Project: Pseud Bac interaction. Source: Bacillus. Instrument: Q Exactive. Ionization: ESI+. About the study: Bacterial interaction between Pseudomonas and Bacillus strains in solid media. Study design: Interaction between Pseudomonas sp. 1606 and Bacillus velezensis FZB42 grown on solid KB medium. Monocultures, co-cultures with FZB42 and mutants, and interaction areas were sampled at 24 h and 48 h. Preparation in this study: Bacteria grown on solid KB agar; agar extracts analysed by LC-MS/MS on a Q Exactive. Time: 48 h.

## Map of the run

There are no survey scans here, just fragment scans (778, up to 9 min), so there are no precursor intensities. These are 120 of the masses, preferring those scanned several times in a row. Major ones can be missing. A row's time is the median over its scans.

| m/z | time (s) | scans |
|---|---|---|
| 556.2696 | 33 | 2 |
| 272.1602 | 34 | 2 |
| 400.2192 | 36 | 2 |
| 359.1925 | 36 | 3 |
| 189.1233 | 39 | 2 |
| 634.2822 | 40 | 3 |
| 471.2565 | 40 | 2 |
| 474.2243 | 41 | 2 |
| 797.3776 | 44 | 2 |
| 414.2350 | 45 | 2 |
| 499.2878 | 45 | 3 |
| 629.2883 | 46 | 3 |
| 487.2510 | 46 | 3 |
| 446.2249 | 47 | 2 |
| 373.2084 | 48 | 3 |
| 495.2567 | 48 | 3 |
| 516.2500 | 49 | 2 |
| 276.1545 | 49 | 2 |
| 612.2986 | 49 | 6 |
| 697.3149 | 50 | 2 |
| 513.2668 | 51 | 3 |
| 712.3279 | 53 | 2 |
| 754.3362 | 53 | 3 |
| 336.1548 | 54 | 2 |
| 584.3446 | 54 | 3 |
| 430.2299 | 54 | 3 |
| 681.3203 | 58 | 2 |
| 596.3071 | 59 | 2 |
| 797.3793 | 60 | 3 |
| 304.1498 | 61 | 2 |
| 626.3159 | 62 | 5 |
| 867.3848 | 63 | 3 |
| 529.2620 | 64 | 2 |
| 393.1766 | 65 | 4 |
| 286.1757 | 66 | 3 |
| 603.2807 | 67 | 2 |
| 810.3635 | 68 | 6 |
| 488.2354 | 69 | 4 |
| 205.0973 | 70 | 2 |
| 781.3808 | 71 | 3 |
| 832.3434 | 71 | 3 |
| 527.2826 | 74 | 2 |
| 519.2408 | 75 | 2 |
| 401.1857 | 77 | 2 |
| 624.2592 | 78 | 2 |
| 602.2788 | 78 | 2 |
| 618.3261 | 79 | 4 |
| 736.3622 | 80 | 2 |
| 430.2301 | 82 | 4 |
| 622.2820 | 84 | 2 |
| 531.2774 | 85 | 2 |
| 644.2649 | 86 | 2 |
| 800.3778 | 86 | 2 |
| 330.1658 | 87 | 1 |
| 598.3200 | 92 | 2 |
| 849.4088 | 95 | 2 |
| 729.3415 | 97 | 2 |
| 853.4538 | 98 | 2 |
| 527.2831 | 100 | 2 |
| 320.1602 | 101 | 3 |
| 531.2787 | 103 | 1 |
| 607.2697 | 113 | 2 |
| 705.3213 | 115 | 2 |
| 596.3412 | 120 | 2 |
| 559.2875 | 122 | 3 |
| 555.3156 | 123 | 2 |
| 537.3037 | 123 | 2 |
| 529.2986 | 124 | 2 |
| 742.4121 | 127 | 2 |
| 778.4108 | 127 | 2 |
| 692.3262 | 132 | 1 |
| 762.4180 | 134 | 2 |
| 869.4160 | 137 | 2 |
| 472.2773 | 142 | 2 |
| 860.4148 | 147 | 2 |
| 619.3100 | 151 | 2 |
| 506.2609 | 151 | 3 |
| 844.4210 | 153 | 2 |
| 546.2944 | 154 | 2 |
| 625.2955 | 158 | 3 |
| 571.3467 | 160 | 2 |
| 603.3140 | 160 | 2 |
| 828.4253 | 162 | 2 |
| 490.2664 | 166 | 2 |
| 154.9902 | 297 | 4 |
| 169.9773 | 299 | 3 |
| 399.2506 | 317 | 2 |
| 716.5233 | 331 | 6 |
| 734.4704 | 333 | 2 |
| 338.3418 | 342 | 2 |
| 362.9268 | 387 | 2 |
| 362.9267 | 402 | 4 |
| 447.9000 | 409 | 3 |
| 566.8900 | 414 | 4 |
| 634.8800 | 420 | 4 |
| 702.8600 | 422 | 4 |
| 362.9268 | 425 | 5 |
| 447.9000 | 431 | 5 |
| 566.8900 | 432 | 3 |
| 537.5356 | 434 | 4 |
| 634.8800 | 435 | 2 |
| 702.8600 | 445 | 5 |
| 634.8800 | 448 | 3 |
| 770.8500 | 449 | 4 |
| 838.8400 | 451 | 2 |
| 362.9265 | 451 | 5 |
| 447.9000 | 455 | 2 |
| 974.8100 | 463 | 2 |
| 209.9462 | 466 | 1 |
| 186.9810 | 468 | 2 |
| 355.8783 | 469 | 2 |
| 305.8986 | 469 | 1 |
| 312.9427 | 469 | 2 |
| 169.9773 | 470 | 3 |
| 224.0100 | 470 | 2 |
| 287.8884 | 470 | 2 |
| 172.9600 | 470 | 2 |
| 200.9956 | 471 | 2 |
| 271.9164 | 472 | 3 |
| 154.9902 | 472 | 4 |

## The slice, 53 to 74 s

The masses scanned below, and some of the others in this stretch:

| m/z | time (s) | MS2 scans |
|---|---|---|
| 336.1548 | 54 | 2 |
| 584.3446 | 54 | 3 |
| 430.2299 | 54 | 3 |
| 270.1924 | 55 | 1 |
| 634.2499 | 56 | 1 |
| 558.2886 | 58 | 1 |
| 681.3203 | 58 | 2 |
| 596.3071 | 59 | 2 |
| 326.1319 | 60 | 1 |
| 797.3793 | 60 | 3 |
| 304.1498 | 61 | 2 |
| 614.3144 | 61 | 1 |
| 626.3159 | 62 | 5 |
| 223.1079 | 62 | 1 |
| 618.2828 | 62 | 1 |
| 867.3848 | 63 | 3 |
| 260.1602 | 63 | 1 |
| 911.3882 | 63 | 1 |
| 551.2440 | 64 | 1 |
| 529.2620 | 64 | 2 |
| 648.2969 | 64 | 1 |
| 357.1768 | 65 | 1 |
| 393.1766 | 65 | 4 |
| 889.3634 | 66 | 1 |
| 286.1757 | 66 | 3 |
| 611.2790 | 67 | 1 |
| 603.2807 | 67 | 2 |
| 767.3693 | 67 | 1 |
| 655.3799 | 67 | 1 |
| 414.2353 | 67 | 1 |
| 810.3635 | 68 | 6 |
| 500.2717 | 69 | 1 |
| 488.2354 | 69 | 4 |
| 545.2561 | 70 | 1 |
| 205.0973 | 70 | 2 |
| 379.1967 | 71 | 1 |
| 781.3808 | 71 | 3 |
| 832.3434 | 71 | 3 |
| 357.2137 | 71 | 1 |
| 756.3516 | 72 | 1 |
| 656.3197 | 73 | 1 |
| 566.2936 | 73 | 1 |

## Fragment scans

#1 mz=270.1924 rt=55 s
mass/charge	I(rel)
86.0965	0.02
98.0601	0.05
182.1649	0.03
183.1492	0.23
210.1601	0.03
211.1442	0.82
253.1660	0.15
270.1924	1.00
[M+H]+ of C12H23N5O2; a weak lead is cyclo(L-Leu-Arg), CC(C)CC1NC(=O)C(CCCNC(=N)N)NC1=O or something close to it.
Fragment ions:
  m/z 98.0601 C5H8NO+ (loss of C7H16N4O)
  m/z 183.1492 C10H19N2O+ (loss of C2H5N3O)
  m/z 211.1442 C11H19N2O2+ (loss of CH5N3)
  m/z 253.1660 C12H21N4O2+ (loss of NH3)
  m/z 270.1924 precursor
Ranked candidates for C12H23N5O2 [M+H]+:
  cyclo(L-Leu-Arg), CC(C)CC1NC(=O)C(CCCNC(=N)N)NC1=O: 0.36
  CCC(C)C1NC(=O)C(CCCNC(=N)N)NC1=O (in silico): 0.08
  other: 0.56

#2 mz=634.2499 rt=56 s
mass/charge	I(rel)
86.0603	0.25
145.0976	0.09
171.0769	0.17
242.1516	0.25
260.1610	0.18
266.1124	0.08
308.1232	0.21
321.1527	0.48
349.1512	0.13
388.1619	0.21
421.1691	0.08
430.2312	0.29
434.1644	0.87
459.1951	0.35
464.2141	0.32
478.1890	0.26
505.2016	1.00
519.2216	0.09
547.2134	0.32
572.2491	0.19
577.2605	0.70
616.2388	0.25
Precursor loses H2O to 616.2388. Low-mass fragments fit 145.0976 C6H13N2O2+, 86.0603 C4H8NO+.

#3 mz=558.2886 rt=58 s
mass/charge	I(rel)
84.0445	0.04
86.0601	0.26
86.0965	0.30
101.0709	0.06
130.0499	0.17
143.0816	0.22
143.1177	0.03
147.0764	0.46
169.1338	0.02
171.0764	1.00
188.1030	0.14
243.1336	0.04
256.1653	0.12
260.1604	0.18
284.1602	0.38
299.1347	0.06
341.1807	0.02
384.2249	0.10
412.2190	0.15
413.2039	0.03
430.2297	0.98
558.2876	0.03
C23H40N7O9+; most likely C23H39N7O9 as [M+H]+. No structure assigned.
Fragment ions:
  m/z 86.0601 C4H8NO+
  m/z 86.0965 C5H12N+
  m/z 101.0709 C4H9N2O+
  m/z 130.0499 C5H8NO3+
  m/z 143.0816 C6H11N2O2+
  m/z 147.0764 C5H11N2O3+
  m/z 171.0764 C7H11N2O3+
  m/z 188.1030 C7H14N3O3+
  m/z 256.1653 C12H22N3O3+
  m/z 260.1604 C11H22N3O4+
  m/z 284.1602 C13H22N3O4+
  m/z 412.2190 C18H30N5O6+ (loss of C5H10N2O3)
  m/z 430.2297 C18H32N5O7+ (loss of C5H8N2O2)
  m/z 558.2876 precursor

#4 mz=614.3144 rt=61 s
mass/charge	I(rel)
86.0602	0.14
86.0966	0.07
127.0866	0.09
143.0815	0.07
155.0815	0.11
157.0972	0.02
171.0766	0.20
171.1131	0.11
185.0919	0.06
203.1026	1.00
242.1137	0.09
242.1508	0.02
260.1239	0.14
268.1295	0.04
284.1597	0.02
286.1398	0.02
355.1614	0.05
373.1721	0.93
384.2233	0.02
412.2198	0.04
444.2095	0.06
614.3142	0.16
C26H44N7O10+; most likely C26H43N7O10 as [M+H]+. No structure assigned.
Fragment ions:
  m/z 86.0602 C4H8NO+
  m/z 86.0966 C5H12N+
  m/z 143.0815 C6H11N2O2+
  m/z 171.0766 C7H11N2O3+
  m/z 171.1131 C8H15N2O2+
  m/z 185.0919 C8H13N2O3+
  m/z 203.1026 C8H15N2O4+
  m/z 242.1137 C10H16N3O4+
  m/z 260.1239 C10H18N3O5+
  m/z 373.1721 C15H25N4O7+
  m/z 444.2095 C18H30N5O8+ (loss of C8H14N2O2)
  m/z 614.3142 precursor

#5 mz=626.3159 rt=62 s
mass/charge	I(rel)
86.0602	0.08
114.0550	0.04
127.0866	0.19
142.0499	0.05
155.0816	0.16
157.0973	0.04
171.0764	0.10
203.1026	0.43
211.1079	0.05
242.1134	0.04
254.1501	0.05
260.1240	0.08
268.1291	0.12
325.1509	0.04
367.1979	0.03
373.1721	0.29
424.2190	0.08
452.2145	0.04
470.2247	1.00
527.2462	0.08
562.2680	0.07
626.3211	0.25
C27H44N7O10+; most likely C27H43N7O10 as [M+H]+. No structure assigned. Class: Polypeptides.
Fragment ions:
  m/z 86.0602 C4H8NO+
  m/z 142.0499 C6H8NO3+
  m/z 171.0764 C7H11N2O3+
  m/z 203.1026 C8H15N2O4+
  m/z 211.1079 C10H15N2O3+
  m/z 254.1501 C12H20N3O3+
  m/z 260.1240 C10H18N3O5+
  m/z 268.1291 C12H18N3O4+
  m/z 373.1721 C15H25N4O7+
  m/z 470.2247 C20H32N5O8+ (loss of C7H12N2O2)
  m/z 527.2462 C22H35N6O9+ (loss of C5H9NO)
  m/z 626.3211 precursor
Ranked candidates for C27H43N7O10 [M+H]+:
  CC(C)C(N)C(=O)NCC(=O)N1CCCC1C(=O)N1CC(O)CC1C(=O)NCC(=O)N1CCCC1C(=O)NC(CO)C(=O)O (in silico): 0.18
  other: 0.82

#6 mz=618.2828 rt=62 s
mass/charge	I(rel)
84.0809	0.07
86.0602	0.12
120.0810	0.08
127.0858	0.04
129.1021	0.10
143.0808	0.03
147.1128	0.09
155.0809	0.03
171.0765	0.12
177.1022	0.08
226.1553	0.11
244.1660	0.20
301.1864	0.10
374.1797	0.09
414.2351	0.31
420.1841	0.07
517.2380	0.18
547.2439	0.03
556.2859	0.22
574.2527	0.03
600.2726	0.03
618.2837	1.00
Tentative composition C26H41N7NaO9+. This ion alone may not settle the call.
Fragment ions:
  m/z 84.0809 C5H10N+
  m/z 86.0602 C4H8NO+
  m/z 120.0810 C8H10N+
  m/z 129.1021 C6H13N2O+
  m/z 143.0808 C6H11N2O2+
  m/z 147.1128 C6H15N2O2+
  m/z 171.0765 C7H11N2O3+
  m/z 177.1022 C10H13N2O+
  m/z 226.1553 C11H20N3O2+
  m/z 244.1660 C11H22N3O3+
  m/z 301.1864 C13H25N4O4+
  m/z 517.2380 C22H34N6NaO7+ (loss of C4H7NO2)
  m/z 556.2859 C25H39N7NaO6+ (loss of CH2O3)
  m/z 618.2837 precursor

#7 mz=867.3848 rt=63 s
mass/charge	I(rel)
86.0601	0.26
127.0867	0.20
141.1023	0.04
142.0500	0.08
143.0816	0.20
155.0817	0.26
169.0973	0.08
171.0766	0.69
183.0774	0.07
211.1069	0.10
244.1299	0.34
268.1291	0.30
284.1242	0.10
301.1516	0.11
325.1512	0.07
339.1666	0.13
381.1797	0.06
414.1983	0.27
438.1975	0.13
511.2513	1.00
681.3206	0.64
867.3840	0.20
Tentative composition C36H55N10O15+.
Fragment ions:
  m/z 86.0601 C4H8NO+
  m/z 142.0500 C6H8NO3+
  m/z 143.0816 C6H11N2O2+
  m/z 169.0973 C8H13N2O2+
  m/z 171.0766 C7H11N2O3+
  m/z 183.0774 C8H11N2O3+
  m/z 268.1291 C12H18N3O4+
  m/z 284.1242 C12H18N3O5+
  m/z 867.3840 precursor

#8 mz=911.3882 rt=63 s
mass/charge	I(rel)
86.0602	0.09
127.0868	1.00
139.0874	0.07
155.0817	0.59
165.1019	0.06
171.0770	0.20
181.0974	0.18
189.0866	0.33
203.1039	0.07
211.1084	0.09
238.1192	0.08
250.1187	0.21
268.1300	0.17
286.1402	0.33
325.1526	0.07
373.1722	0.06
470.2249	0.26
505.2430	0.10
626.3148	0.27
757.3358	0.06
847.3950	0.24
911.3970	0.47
Low-mass fragments fit 139.0874 C7H11N2O+, 86.0602 C4H8NO+.

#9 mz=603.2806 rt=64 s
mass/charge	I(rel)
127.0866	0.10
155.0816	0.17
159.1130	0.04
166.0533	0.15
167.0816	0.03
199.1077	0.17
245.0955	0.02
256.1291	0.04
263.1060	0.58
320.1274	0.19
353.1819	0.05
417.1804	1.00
C25H43N6O9S+; most likely C25H42N6O9S as [M+H]+. No structure assigned. Class: Polypeptides.
Fragment ions:
  m/z 159.1130 C7H15N2O2+
  m/z 166.0533 C5H12NO3S+
  m/z 199.1077 C9H15N2O3+
  m/z 417.1804 C17H29N4O6S+ (loss of C8H14N2O3)

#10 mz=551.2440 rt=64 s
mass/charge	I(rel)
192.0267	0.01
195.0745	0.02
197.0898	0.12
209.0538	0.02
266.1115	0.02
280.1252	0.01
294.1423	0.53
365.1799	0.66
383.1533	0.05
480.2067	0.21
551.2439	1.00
Tentative composition C22H36N6NaO9+.
Fragment ions:
  m/z 197.0898 C7H14N2NaO3+
  m/z 480.2067 C19H31N5NaO8+ (loss of C3H5NO)
  m/z 551.2439 precursor

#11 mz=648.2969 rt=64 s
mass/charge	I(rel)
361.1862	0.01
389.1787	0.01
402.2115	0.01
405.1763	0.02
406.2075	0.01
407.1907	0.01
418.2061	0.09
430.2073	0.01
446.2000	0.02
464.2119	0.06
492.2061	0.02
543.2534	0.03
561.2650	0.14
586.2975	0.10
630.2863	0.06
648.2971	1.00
Appears at about the same time as scan 5, and together they fit one molecule, C27H43N7O10, as [M+H]+ there and [M+Na]+ here. So this ion is probably C27H43N7NaO10+.
Fragment ions:
  m/z 543.2534 C24H36N6NaO7+ (loss of C3H7NO3)
  m/z 586.2975 C26H41N7NaO7+ (loss of CH2O3)
  m/z 630.2863 C27H41N7NaO9+ (loss of H2O)
  m/z 648.2971 precursor

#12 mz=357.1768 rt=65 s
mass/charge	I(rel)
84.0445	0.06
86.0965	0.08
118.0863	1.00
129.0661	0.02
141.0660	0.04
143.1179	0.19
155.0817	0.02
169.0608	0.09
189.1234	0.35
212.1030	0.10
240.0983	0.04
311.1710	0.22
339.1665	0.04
C15H25N4O6+; most likely C15H24N4O6 as [M+H]+. No structure assigned.
Fragment ions:
  m/z 84.0445 C4H6NO+
  m/z 86.0965 C5H12N+
  m/z 118.0863 C5H12NO2+
  m/z 143.1179 C7H15N2O+
  m/z 169.0608 C7H9N2O3+ (loss of C8H16N2O3)
  m/z 189.1234 C8H17N2O3+ (loss of C7H8N2O3)
  m/z 212.1030 C9H14N3O3+ (loss of C6H11NO3)
  m/z 311.1710 C14H23N4O4+ (loss of CH2O2)
Ranked candidates:
  CC(NC(=O)CNC(=O)C1CCC(=O)N1)C(=O)NC(C(=O)O)C(C)C as [M+H]+ (in silico): 0.15
  CC(NC(=O)CNC(=O)C(N)CCC(=O)O)C(=O)NC(C(=O)O)C(C)C as [M+H-H2O]+ (in silico): 0.03
  other: 0.82

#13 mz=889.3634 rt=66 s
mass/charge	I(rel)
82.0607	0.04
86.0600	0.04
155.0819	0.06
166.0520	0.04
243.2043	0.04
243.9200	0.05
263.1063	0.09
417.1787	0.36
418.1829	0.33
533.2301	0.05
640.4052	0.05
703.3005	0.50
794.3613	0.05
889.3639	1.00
Low-mass fragments fit 86.0600 C4H8NO+.

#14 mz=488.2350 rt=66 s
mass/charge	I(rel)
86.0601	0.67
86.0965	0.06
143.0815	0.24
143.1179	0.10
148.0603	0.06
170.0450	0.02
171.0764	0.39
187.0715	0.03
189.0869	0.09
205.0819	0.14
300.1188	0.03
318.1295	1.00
[M+H]+ of C20H33N5O9; a weak lead is CC(C)CC(NC(=O)CN)C(=O)N1CC(O)CC1C(=O)NCC(=O)NC(CCC(=O)O)C(=O)O or something close to it.
Fragment ions:
  m/z 86.0601 C4H8NO+
  m/z 86.0965 C5H12N+
  m/z 143.0815 C6H11N2O2+
  m/z 143.1179 C7H15N2O+
  m/z 148.0603 C5H10NO4+
  m/z 171.0764 C7H11N2O3+
  m/z 189.0869 C7H13N2O4+
  m/z 205.0819 C7H13N2O5+
  m/z 318.1295 C12H20N3O7+ (loss of C8H14N2O2)
Ranked candidates for C20H33N5O9 [M+H]+:
  CC(C)CC(NC(=O)CN)C(=O)N1CC(O)CC1C(=O)NCC(=O)NC(CCC(=O)O)C(=O)O: 0.41
  CCC(C)C(NC(=O)CN)C(=O)N1CC(O)CC1C(=O)NCC(=O)NC(CCC(=O)O)C(=O)O (in silico): 0.04
  other: 0.55

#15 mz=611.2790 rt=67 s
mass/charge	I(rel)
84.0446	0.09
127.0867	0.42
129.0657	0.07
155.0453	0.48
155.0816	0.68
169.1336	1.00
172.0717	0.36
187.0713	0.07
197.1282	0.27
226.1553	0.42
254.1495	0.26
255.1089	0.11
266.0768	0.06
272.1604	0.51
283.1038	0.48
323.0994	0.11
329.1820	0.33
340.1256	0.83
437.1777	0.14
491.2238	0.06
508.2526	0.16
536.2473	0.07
C25H39N8O10+; most likely C25H38N8O10 as [M+H]+. No structure assigned.
Fragment ions:
  m/z 84.0446 C4H6NO+
  m/z 129.0657 C5H9N2O2+
  m/z 155.0453 C6H7N2O3+
  m/z 169.1336 C9H17N2O+
  m/z 172.0717 C6H10N3O3+
  m/z 187.0713 C7H11N2O4+
  m/z 197.1282 C10H17N2O2+
  m/z 226.1553 C11H20N3O2+
  m/z 254.1495 C12H20N3O3+
  m/z 255.1089 C10H15N4O4+
  m/z 266.0768 C11H12N3O5+
  m/z 272.1604 C12H22N3O4+
  m/z 437.1777 C18H25N6O7+ (loss of C7H14N2O3)
  m/z 491.2238 C22H31N6O7+ (loss of C3H8N2O3)
  m/z 508.2526 C22H34N7O7+ (loss of C3H5NO3)
  m/z 536.2473 C23H34N7O8+ (loss of C2H5NO2)

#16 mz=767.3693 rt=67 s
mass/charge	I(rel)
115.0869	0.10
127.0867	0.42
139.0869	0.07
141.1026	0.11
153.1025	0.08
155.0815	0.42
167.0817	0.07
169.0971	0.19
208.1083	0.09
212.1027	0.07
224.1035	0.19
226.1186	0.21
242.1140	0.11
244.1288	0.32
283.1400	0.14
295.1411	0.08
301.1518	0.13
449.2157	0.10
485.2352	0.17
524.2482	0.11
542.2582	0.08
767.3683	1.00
C32H51N10O12+; most likely C32H50N10O12 as [M+H]+. No structure assigned.
Fragment ions:
  m/z 115.0869 C5H11N2O+
  m/z 139.0869 C7H11N2O+
  m/z 141.1026 C7H13N2O+
  m/z 153.1025 C8H13N2O+
  m/z 167.0817 C8H11N2O2+
  m/z 169.0971 C8H13N2O2+
  m/z 208.1083 C10H14N3O2+
  m/z 212.1027 C9H14N3O3+
  m/z 224.1035 C10H14N3O3+
  m/z 226.1186 C10H16N3O3+
  m/z 244.1288 C10H18N3O4+
  m/z 767.3683 precursor
Ranked candidates for C32H50N10O12 [M+H]+:
  CC(NC(=O)C1CCCN1C(=O)CN)C(=O)NCC(=O)N1CCCC1C(=O)NC(CO)C(=O)NCC(=O)N1CCCC1C(=O)NC(C)C(=O)NCC(=O)O (in silico): 0.12
  other: 0.88

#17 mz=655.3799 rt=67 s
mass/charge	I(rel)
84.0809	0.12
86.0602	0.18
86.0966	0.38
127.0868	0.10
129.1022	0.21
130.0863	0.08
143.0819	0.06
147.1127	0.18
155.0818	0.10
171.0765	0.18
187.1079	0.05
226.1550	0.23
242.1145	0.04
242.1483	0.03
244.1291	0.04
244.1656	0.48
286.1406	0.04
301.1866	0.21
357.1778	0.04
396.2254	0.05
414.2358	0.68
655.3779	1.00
C29H51N8O9+; most likely C29H50N8O9 as [M+H]+. No structure assigned.
Fragment ions:
  m/z 84.0809 C5H10N+
  m/z 86.0602 C4H8NO+
  m/z 86.0966 C5H12N+
  m/z 129.1022 C6H13N2O+
  m/z 130.0863 C6H12NO2+
  m/z 143.0819 C6H11N2O2+
  m/z 147.1127 C6H15N2O2+
  m/z 171.0765 C7H11N2O3+
  m/z 187.1079 C8H15N2O3+
  m/z 226.1550 C11H20N3O2+
  m/z 244.1291 C10H18N3O4+
  m/z 244.1656 C11H22N3O3+
  m/z 301.1866 C13H25N4O4+
  m/z 396.2254 C18H30N5O5+
  m/z 414.2358 C18H32N5O6+
  m/z 655.3779 precursor

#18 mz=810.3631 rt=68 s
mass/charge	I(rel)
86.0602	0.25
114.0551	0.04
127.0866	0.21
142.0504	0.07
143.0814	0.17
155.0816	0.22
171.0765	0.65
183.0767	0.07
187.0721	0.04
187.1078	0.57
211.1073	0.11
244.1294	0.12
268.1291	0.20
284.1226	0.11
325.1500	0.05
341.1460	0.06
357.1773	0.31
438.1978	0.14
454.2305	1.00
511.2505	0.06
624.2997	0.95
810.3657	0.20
C34H52N9O14+; most likely C34H51N9O14 as [M+H]+. No structure assigned.
Fragment ions:
  m/z 86.0602 C4H8NO+
  m/z 114.0551 C5H8NO2+
  m/z 142.0504 C6H8NO3+
  m/z 143.0814 C6H11N2O2+
  m/z 171.0765 C7H11N2O3+
  m/z 183.0767 C8H11N2O3+
  m/z 187.1078 C8H15N2O3+
  m/z 211.1073 C10H15N2O3+
  m/z 244.1294 C10H18N3O4+
  m/z 268.1291 C12H18N3O4+
  m/z 810.3657 precursor
Ranked candidates for C34H51N9O14 [M+H]+:
  CC(NC(=O)C1CCCN1C(=O)CNC(=O)C1CC(O)CN1C(=O)C1CCCN1C(=O)CNC(=O)C1CC(O)CN1C(=O)C(CCC(=O)O)NC(=O)CN)C(=O)O (in silico): 0.14
  other: 0.86

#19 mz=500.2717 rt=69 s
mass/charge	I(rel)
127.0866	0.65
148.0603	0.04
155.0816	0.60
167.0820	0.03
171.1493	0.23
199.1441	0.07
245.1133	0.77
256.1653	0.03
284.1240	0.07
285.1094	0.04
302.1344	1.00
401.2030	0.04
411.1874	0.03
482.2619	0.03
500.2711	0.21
C22H38N5O8+; most likely C22H37N5O8 as [M+H]+. No structure assigned. Class: Polypeptides.
Fragment ions:
  m/z 148.0603 C5H10NO4+
  m/z 171.1493 C9H19N2O+
  m/z 199.1441 C10H19N2O2+
  m/z 245.1133 C10H17N2O5+
  m/z 284.1240 C12H18N3O5+
  m/z 285.1094 C12H17N2O6+
  m/z 302.1344 C12H20N3O6+ (loss of C10H18N2O2)
  m/z 500.2711 precursor
Ranked candidates for C22H37N5O8 [M+H]+:
  CC(C)C(N)C(=O)NC(C(=O)NCC(=O)N1CCCC1C(=O)NC(CCC(=O)O)C(=O)O)C(C)C (in silico): 0.17
  other: 0.83

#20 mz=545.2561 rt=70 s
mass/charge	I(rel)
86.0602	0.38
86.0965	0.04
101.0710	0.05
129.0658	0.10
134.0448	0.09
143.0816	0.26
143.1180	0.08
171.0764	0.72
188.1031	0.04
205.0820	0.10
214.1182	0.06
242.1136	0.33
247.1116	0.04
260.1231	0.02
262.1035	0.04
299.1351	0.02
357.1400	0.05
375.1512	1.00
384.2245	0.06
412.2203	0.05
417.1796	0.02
C22H37N6O10+; most likely C22H36N6O10 as [M+H]+. No structure assigned.
Fragment ions:
  m/z 86.0602 C4H8NO+
  m/z 101.0710 C4H9N2O+
  m/z 129.0658 C5H9N2O2+
  m/z 134.0448 C4H8NO4+
  m/z 143.0816 C6H11N2O2+
  m/z 143.1180 C7H15N2O+
  m/z 171.0764 C7H11N2O3+
  m/z 205.0820 C7H13N2O5+
  m/z 214.1182 C9H16N3O3+
  m/z 242.1136 C10H16N3O4+
  m/z 262.1035 C9H16N3O6+
  m/z 357.1400 C14H21N4O7+ (loss of C8H16N2O3)
  m/z 375.1512 C14H23N4O8+ (loss of C8H14N2O2)
  m/z 412.2203 C18H30N5O6+ (loss of C4H7NO4)

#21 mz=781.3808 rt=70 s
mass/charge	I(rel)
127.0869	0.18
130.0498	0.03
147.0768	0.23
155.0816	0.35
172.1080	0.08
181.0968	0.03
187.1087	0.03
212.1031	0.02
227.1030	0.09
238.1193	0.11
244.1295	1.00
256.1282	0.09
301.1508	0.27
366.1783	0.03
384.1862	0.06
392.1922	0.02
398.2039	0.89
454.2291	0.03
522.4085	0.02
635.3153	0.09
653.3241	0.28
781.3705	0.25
Low-mass fragments fit 172.1080 C7H14N3O2+, 147.0768 C5H11N2O3+.

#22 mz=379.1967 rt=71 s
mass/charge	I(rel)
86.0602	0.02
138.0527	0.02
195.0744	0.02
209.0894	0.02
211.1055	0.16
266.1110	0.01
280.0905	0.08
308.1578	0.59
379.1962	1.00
Tentative composition C16H28N4NaO5+.
Fragment ions:
  m/z 211.1055 C8H16N2NaO3+ (loss of C8H12N2O2)
  m/z 280.0905 C10H15N3NaO5+ (loss of C6H13N)
  m/z 308.1578 C13H23N3NaO4+ (loss of C3H5NO)
  m/z 379.1962 precursor

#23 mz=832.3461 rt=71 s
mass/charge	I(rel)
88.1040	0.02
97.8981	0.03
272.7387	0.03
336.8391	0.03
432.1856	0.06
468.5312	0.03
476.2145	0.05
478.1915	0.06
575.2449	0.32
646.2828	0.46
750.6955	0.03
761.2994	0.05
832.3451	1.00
Appears at about the same time as scan 18, and the two masses fit one molecule, C34H51N9O14, as [M+H]+ there and [M+Na]+ here. That would make the ion C34H51N9NaO14+.

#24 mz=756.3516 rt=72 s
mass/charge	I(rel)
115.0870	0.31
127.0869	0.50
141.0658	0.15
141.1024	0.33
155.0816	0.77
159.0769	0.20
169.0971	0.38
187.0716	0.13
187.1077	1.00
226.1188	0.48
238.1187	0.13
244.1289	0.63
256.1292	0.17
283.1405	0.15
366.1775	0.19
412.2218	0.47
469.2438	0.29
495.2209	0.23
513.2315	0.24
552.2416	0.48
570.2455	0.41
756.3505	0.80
Tentative composition C31H50N9O13+.
Fragment ions:
  m/z 115.0870 C5H11N2O+
  m/z 141.0658 C6H9N2O2+
  m/z 141.1024 C7H13N2O+
  m/z 159.0769 C6H11N2O3+
  m/z 169.0971 C8H13N2O2+
  m/z 187.0716 C7H11N2O4+
  m/z 187.1077 C8H15N2O3+
  m/z 226.1188 C10H16N3O3+
  m/z 238.1187 C11H16N3O3+
  m/z 244.1289 C10H18N3O4+
  m/z 256.1292 C11H18N3O4+
  m/z 756.3505 precursor

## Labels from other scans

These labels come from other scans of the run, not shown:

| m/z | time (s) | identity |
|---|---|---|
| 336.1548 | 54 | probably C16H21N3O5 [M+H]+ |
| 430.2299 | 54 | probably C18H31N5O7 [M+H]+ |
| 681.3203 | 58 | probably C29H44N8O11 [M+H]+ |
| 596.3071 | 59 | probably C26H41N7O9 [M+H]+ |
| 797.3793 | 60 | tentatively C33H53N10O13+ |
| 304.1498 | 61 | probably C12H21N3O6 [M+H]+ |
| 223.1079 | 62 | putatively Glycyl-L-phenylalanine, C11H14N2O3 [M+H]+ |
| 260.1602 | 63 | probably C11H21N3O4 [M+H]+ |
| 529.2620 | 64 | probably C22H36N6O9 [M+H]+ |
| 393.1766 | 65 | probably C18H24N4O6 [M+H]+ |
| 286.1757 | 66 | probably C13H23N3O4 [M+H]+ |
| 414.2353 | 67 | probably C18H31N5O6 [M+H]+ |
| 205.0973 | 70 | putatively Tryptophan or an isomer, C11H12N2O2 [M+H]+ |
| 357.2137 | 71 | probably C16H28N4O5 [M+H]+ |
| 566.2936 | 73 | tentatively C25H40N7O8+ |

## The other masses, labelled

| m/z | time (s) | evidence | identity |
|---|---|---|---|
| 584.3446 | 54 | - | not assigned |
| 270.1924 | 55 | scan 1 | tentatively cyclo(L-Leu-Arg) or an isomer, C12H23N5O2 [M+H]+ |
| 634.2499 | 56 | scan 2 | not assigned |
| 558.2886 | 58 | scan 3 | probably C23H39N7O9 [M+H]+ |
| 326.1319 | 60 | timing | probably [M+Na]+ of the molecule that gives 304.1498 (C12H21N3O6) |
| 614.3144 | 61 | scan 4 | probably C26H43N7O10 [M+H]+ |
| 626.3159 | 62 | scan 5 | probably C27H43N7O10 [M+H]+ |
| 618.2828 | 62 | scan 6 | tentatively C26H41N7NaO9+ |
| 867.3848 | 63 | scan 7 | tentatively C36H55N10O15+ |
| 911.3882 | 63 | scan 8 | not assigned |
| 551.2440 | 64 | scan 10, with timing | probably [M+Na]+ of the molecule that gives 529.2620 (C22H36N6O9) |
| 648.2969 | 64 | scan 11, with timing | probably [M+Na]+ of the molecule that gives 626.3159 (C27H43N7O10) |
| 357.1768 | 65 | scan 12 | probably C15H24N4O6 [M+H]+ |
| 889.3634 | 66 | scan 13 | not assigned |
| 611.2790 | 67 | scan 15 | probably C25H38N8O10 [M+H]+ |
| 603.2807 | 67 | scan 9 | probably C25H42N6O9S [M+H]+ |
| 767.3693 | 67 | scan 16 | probably C32H50N10O12 [M+H]+ |
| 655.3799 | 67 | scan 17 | probably C29H50N8O9 [M+H]+ |
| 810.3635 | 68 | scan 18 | probably C34H51N9O14 [M+H]+ |
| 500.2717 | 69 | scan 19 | probably C22H37N5O8 [M+H]+ |
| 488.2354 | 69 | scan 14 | tentatively CC(C)CC(NC(=O)CN)C(=O)N1CC(O)CC1C(=O)NCC(=O)NC(CCC(=O)O)C(=O)O or an isomer, C20H33N5O9 [M+H]+ |
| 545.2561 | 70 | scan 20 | probably C22H36N6O10 [M+H]+ |
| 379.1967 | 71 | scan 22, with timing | probably [M+Na]+ of the molecule that gives 357.2137 (C16H28N4O5) |
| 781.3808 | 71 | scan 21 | not assigned |
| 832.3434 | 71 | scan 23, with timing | probably [M+Na]+ of the molecule that gives 810.3635 (C34H51N9O14) |
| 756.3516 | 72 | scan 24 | tentatively C31H50N9O13+ |
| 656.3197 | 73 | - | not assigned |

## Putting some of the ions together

- At 61 s, 2 masses probably come from one molecule, C12H21N3O6: 304.1498 [M+H]+ and 326.1319 [M+Na]+.
- At 62 s, 2 masses probably come from one molecule, C27H43N7O10: 626.3159 [M+H]+ and 648.2969 [M+Na]+.
- At 64 s, 2 masses probably come from one molecule, C22H36N6O9: 529.2620 [M+H]+ and 551.2440 [M+Na]+.
- At 68 s, 2 masses probably come from one molecule, C34H51N9O14: 810.3635 [M+H]+ and 832.3434 [M+Na]+.
- At 71 s, 2 masses probably come from one molecule, C16H28N4O5: 357.2137 [M+H]+ and 379.1967 [M+Na]+.